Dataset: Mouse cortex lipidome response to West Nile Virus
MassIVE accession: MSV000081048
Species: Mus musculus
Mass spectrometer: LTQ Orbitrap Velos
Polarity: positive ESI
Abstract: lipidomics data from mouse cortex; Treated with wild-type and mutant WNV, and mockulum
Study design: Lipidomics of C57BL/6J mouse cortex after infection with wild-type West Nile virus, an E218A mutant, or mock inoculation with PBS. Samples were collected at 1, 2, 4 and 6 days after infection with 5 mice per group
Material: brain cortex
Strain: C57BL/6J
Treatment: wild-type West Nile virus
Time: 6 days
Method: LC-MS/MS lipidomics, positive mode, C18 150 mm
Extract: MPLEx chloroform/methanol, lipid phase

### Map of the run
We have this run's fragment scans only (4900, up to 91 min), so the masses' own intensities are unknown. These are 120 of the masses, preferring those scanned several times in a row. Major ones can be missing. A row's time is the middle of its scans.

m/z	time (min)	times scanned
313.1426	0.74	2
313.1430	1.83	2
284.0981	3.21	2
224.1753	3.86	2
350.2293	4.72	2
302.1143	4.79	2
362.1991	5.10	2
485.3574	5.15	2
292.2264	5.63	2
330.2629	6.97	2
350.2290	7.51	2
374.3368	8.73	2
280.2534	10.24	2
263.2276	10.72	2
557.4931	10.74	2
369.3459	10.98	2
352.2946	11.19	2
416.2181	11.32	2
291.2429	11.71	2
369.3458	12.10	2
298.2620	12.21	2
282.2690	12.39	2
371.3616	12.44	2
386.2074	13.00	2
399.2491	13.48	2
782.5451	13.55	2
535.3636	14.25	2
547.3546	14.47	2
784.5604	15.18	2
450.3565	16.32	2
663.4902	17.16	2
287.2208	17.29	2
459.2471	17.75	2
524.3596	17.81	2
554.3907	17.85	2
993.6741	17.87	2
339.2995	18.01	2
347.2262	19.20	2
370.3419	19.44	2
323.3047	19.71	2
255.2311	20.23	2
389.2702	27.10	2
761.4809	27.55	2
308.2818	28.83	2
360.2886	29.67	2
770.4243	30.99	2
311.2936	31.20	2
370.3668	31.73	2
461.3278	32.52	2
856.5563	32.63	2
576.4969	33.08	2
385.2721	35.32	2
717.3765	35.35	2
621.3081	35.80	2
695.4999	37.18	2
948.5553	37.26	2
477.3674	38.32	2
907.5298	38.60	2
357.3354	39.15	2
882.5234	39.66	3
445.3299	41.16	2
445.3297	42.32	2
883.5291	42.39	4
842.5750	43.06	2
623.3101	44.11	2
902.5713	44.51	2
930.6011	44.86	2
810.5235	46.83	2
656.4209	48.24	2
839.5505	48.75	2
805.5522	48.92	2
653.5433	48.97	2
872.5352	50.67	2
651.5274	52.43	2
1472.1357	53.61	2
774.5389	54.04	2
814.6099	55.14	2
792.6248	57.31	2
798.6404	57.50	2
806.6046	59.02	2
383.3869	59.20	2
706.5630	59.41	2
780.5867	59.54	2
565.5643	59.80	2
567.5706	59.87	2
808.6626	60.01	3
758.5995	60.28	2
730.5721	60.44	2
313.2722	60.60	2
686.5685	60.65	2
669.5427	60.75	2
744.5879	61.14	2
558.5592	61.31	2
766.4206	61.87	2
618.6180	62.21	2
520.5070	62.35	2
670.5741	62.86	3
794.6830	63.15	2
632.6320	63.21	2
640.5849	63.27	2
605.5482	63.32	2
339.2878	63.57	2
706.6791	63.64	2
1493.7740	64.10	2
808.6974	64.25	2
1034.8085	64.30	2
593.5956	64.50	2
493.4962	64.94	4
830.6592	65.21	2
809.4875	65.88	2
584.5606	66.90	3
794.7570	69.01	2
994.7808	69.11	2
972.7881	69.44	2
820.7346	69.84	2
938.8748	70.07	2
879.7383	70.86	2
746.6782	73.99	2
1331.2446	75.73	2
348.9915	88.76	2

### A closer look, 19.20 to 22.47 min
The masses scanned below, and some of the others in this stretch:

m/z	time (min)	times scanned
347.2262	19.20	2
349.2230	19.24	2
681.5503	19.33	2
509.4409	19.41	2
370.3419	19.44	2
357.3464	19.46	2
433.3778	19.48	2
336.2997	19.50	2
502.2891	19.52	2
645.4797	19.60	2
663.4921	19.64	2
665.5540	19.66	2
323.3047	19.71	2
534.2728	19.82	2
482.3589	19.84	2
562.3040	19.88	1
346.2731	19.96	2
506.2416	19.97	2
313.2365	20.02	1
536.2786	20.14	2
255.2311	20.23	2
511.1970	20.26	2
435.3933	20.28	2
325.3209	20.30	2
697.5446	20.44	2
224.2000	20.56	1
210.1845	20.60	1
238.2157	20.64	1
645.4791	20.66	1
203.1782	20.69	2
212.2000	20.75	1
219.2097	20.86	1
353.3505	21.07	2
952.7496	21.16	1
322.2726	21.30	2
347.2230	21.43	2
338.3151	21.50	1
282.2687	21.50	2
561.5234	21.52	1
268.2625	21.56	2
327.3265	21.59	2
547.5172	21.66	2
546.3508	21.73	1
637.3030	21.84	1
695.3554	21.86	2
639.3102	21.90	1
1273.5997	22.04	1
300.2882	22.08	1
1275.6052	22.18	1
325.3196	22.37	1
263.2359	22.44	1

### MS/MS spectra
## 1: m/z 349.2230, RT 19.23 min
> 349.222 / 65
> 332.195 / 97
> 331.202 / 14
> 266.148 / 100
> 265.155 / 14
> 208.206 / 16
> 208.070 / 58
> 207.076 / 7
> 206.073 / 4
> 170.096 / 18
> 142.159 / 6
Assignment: Losses from the precursor: C2H8NO4P to 208.206. Low-mass fragments fit 170.096 C12H12N+, 142.159 C9H20N+.

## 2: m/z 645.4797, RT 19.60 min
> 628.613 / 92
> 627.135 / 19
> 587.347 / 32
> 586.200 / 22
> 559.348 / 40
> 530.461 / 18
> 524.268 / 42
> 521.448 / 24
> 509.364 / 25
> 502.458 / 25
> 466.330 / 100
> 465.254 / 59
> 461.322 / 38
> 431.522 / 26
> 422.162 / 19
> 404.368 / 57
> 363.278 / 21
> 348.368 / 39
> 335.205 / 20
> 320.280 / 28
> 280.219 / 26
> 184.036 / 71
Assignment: Ion formula probably C36H66N2NaO6+. This scan alone may not settle the call.

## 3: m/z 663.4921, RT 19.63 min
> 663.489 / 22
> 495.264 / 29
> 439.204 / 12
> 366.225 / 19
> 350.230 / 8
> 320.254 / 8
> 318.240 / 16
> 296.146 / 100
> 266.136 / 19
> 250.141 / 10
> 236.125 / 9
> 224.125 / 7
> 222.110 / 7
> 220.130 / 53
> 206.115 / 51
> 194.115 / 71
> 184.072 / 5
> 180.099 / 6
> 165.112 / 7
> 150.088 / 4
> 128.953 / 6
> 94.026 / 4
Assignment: Ion formula probably C36H68N2NaO7+.
Fragment ions:
- 663.489 = precursor
- 366.225 = C18H33NNaO5+
- 350.230 = C18H33NNaO4+
- 320.254 = C18H35NNaO2+
- 318.240 = C18H33NNaO2+
- 296.146 = C13H23NNaO5+
- 266.136 = C12H21NNaO4+
- 250.141 = C12H21NNaO3+
- 236.125 = C11H19NNaO3+
- 224.125 = C10H19NNaO3+
- 222.110 = C10H17NNaO3+
- 220.130 = C11H19NNaO2+
- 206.115 = C10H17NNaO2+
- 194.115 = C9H17NNaO2+
- 180.099 = C8H15NNaO2+
- 165.112 = C7H17O4+
- 150.088 = C7H13NNaO+
- 94.026 = C3H5NNaO+

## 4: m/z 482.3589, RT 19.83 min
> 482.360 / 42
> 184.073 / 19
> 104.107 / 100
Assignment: Probably LPC O-16:0, C24H52NO6P, as [M+H]+.
Fragment ions:
- 482.360 = precursor
- 184.073 = C5H15NO4P+
- 104.107 = C5H14NO+

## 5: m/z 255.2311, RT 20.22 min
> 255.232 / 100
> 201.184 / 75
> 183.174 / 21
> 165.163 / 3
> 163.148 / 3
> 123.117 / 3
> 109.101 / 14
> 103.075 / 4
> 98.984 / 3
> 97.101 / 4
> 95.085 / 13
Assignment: Ion formula C16H31O2+; adduct and structure open.
Fragment ions:
- 255.232 = precursor
- 201.184 = C12H25O2+ (loss of C4H6)
- 183.174 = C12H23O+ (loss of C4H8O)
- 165.163 = C12H21+ (loss of C4H10O2)
- 123.117 = C9H15+
- 109.101 = C8H13+
- 103.075 = C5H11O2+
- 97.101 = C7H13+
- 95.085 = C7H11+

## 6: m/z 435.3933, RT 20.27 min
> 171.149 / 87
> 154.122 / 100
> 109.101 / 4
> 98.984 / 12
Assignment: Ion formula C27H51N2O2+; adduct and structure open.
Fragment ions:
- 171.149 = C9H19N2O+
- 154.122 = C9H16NO+
- 109.101 = C8H13+

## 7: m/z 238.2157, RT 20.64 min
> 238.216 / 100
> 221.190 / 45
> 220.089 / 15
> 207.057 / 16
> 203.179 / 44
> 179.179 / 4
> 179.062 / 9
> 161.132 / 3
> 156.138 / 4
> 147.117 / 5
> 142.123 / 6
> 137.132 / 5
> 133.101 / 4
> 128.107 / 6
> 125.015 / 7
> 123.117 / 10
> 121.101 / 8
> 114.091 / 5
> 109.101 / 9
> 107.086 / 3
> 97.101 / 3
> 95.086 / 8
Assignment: Ion formula C15H28NO+; adduct and structure open.
Fragment ions:
- 238.216 = precursor
- 221.190 = C15H25O+ (loss of NH3)
- 203.179 = C15H23+ (loss of H2O + NH3)
- 179.179 = C13H23+ (loss of C2H5NO)
- 161.132 = C12H17+
- 156.138 = C9H18NO+ (loss of C6H10)
- 142.123 = C8H16NO+ (loss of C7H12)
- 137.132 = C10H17+
- 128.107 = C7H14NO+
- 123.117 = C9H15+
- 121.101 = C9H13+
- 114.091 = C6H12NO+
- 109.101 = C8H13+
- 107.086 = C8H11+
- 97.101 = C7H13+
- 95.086 = C7H11+

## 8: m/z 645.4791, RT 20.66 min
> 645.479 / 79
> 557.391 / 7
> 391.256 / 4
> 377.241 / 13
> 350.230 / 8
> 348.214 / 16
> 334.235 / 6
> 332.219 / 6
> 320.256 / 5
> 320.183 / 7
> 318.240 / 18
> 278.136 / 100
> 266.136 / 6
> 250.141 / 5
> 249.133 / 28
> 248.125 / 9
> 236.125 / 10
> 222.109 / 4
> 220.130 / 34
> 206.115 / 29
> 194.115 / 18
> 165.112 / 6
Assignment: Ion C36H66N2NaO6+, likely [M+Na]+ of C36H66N2O6; structure open.
Fragment ions:
- 645.479 = precursor
- 557.391 = C31H54N2NaO5+ (loss of C5H12O)
- 391.256 = C20H36N2NaO4+
- 377.241 = C19H34N2NaO4+
- 350.230 = C18H33NNaO4+
- 348.214 = C18H31NNaO4+
- 334.235 = C18H33NNaO3+
- 332.219 = C18H31NNaO3+
- 320.256 = C18H35NNaO2+
- 320.183 = C16H27NNaO4+
- 318.240 = C18H33NNaO2+
- 278.136 = C13H21NNaO4+
- 266.136 = C12H21NNaO4+
- 250.141 = C12H21NNaO3+
- 249.133 = C11H21O6+
- 248.125 = C12H19NNaO3+
- 236.125 = C11H19NNaO3+
- 222.109 = C10H17NNaO3+
- 220.130 = C11H19NNaO2+
- 206.115 = C10H17NNaO2+
- 194.115 = C9H17NNaO2+
- 165.112 = C7H17O4+

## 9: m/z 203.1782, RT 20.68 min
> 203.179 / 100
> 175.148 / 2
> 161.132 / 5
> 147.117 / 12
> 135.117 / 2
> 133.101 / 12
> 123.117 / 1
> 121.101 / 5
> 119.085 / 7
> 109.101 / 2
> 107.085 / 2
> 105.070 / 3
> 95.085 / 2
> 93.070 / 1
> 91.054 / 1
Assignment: Ion formula C15H23+; adduct and structure open.
Fragment ions:
- 203.179 = precursor
- 175.148 = C13H19+ (loss of C2H4)
- 161.132 = C12H17+ (loss of C3H6)
- 147.117 = C11H15+ (loss of C4H8)
- 135.117 = C10H15+ (loss of C5H8)
- 133.101 = C10H13+ (loss of C5H10)
- 123.117 = C9H15+ (loss of C6H8)
- 121.101 = C9H13+ (loss of C6H10)
- 119.085 = C9H11+ (loss of C6H12)
- 109.101 = C8H13+ (loss of C7H10)
- 107.085 = C8H11+ (loss of C7H12)
- 105.070 = C8H9+ (loss of C7H14)
- 95.085 = C7H11+
- 93.070 = C7H9+
- 91.054 = C7H7+

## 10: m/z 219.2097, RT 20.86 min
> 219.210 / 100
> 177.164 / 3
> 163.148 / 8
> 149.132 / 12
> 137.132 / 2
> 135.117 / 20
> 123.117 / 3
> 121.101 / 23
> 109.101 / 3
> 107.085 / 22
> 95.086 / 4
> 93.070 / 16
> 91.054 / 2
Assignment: Ion formula C16H27+; adduct and structure open.
Fragment ions:
- 219.210 = precursor
- 177.164 = C13H21+ (loss of C3H6)
- 163.148 = C12H19+ (loss of C4H8)
- 149.132 = C11H17+ (loss of C5H10)
- 137.132 = C10H17+ (loss of C6H10)
- 135.117 = C10H15+ (loss of C6H12)
- 123.117 = C9H15+ (loss of C7H12)
- 121.101 = C9H13+ (loss of C7H14)
- 109.101 = C8H13+
- 107.085 = C8H11+
- 95.086 = C7H11+
- 93.070 = C7H9+
- 91.054 = C7H7+

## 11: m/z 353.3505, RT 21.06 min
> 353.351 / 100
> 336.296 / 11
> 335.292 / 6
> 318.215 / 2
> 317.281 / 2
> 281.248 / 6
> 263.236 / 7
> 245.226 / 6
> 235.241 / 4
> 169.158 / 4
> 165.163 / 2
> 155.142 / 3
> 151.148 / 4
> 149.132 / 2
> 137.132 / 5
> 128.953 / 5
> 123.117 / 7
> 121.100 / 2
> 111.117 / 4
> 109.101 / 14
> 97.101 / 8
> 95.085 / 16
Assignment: Low-mass fragments fit 169.158 C11H21O+, 165.163 C12H21+, 151.148 C11H19+, 149.132 C11H17+, 137.132 C10H17+, 123.117 C9H15+, 111.117 C8H15+, 109.101 C8H13+, 97.101 C7H13+, 95.085 C7H11+.

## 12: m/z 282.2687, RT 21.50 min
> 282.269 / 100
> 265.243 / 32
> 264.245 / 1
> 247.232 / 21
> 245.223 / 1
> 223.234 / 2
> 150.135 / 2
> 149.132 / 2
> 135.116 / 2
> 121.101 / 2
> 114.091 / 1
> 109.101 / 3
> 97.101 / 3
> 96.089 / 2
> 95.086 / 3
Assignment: Losses from the precursor: NH3 to 265.243, H2O + NH3 to 247.232.

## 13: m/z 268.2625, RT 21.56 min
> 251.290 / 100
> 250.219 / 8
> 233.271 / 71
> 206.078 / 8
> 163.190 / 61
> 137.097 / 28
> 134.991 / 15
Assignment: Ion formula C17H34NO+; adduct and structure open. This scan alone may not settle the call. Some main peaks are unassigned, so the spectrum may be mixed.

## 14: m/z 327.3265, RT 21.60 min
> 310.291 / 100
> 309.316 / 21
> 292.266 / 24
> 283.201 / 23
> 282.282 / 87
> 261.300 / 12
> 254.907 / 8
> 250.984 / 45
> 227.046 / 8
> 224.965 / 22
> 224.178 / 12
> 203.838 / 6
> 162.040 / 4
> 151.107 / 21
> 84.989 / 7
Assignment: Losses from the precursor: H2O to 309.316.

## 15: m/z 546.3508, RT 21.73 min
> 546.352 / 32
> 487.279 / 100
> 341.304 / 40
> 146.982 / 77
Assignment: Probably LPC 18:0, C26H54NO7P, as [M+Na]+.
Fragment ions:
- 546.352 = precursor
- 487.279 = C23H45NaO7P+ (loss of C3H9N)
- 341.304 = C21H41O3+
- 146.982 = C2H5NaO4P+

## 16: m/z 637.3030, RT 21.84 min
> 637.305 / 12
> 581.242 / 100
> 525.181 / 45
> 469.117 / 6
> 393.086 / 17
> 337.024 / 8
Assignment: Ranked ion formulas (unconfirmed): C27H50NaO15+, score 0.39. Losses from the precursor: C4H8 to 581.242.

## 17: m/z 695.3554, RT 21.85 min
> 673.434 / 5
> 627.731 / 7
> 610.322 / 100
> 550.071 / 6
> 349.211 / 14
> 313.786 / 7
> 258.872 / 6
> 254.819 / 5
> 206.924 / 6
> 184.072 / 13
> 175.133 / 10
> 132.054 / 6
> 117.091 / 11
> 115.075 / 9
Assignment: Low-mass fragments fit 117.091 C6H13O2+, 115.075 C6H11O2+.

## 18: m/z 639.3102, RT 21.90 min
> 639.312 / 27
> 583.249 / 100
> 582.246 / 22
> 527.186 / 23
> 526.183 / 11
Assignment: Ranked ion formulas (unconfirmed): C31H47N2O12+, score 0.12. Losses from the precursor: C4H8 to 583.249.

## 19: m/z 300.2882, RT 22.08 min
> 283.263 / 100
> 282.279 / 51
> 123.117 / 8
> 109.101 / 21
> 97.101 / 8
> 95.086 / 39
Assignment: [M+H]+ of C18H37NO2; probably Palmitoylethanolamide, CCCCCCCCCCCCCCCC(=O)NCCO or a near isomer.
Fragment ions:
- 283.263 = C18H35O2+ (loss of NH3)
- 282.279 = C18H36NO+ (loss of H2O)
- 123.117 = C9H15+
- 109.101 = C8H13+
- 97.101 = C7H13+
- 95.086 = C7H11+

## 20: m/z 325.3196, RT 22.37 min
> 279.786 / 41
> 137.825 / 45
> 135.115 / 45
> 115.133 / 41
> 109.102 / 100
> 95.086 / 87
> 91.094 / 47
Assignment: Ion formula probably C20H41N2O+. This scan alone may not settle the call.

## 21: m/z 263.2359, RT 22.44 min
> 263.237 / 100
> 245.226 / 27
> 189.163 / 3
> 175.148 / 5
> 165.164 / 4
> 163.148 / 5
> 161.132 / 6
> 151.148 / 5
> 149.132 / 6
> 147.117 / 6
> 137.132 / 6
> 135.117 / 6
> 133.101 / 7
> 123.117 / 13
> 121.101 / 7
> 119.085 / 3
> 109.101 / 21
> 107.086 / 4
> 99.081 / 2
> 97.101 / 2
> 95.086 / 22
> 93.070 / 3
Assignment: Ion formula C18H31O+; adduct and structure open.
Fragment ions:
- 263.237 = precursor
- 245.226 = C18H29+ (loss of H2O)
- 189.163 = C14H21+ (loss of C4H10O)
- 175.148 = C13H19+ (loss of C5H12O)
- 165.164 = C12H21+ (loss of C6H10O)
- 163.148 = C12H19+
- 161.132 = C12H17+
- 151.148 = C11H19+
- 149.132 = C11H17+
- 147.117 = C11H15+
- 137.132 = C10H17+
- 135.117 = C10H15+
- 133.101 = C10H13+
- 123.117 = C9H15+
- 121.101 = C9H13+
- 119.085 = C9H11+
- 109.101 = C8H13+
- 107.086 = C8H11+
- 99.081 = C6H11O+
- 97.101 = C7H13+
- 95.086 = C7H11+
- 93.070 = C7H9+

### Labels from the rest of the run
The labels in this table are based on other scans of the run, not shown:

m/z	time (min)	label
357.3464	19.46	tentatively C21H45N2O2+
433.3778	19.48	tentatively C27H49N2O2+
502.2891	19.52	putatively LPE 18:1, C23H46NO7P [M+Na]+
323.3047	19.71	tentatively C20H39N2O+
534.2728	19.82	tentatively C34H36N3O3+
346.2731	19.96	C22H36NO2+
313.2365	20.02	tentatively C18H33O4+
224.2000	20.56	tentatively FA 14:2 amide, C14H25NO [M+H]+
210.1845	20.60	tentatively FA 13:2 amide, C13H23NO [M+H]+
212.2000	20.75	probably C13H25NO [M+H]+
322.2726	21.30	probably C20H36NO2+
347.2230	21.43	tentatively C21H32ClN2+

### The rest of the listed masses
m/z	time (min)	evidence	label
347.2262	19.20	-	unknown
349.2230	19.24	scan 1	unknown
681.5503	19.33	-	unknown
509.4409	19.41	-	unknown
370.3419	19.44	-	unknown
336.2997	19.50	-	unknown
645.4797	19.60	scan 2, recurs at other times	tentatively C36H66N2NaO6+ (perhaps background, or a peak's tail)
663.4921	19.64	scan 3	tentatively C36H68N2NaO7+
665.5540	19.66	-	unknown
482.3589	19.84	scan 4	likely LPC O-16:0, C24H52NO6P [M+H]+
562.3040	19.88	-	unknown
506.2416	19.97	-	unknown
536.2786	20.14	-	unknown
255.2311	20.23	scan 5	C16H31O2+
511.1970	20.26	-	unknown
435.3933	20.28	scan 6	C27H51N2O2+
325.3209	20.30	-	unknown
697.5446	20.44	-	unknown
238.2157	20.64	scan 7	C15H28NO+
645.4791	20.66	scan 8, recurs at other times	probably C36H66N2O6 [M+Na]+ (perhaps background, or a peak's tail)
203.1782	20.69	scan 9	C15H23+
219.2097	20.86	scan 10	C16H27+
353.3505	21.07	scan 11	unknown
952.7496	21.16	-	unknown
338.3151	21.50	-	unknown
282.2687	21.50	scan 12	unknown
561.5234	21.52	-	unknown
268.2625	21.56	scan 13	probably C17H34NO+ (the spectrum may be mixed)
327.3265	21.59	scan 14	unknown
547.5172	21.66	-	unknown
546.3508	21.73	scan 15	likely LPC 18:0, C26H54NO7P [M+Na]+
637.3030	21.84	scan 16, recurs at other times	unknown (perhaps background, or a peak's tail)
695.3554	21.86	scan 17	unknown
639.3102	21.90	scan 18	unknown
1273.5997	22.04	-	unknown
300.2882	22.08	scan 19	likely Palmitoylethanolamide or an isomer, C18H37NO2 [M+H]+
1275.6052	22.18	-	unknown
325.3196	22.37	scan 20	tentatively C20H41N2O+
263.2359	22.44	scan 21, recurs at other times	C18H31O+ (perhaps background, or a peak's tail)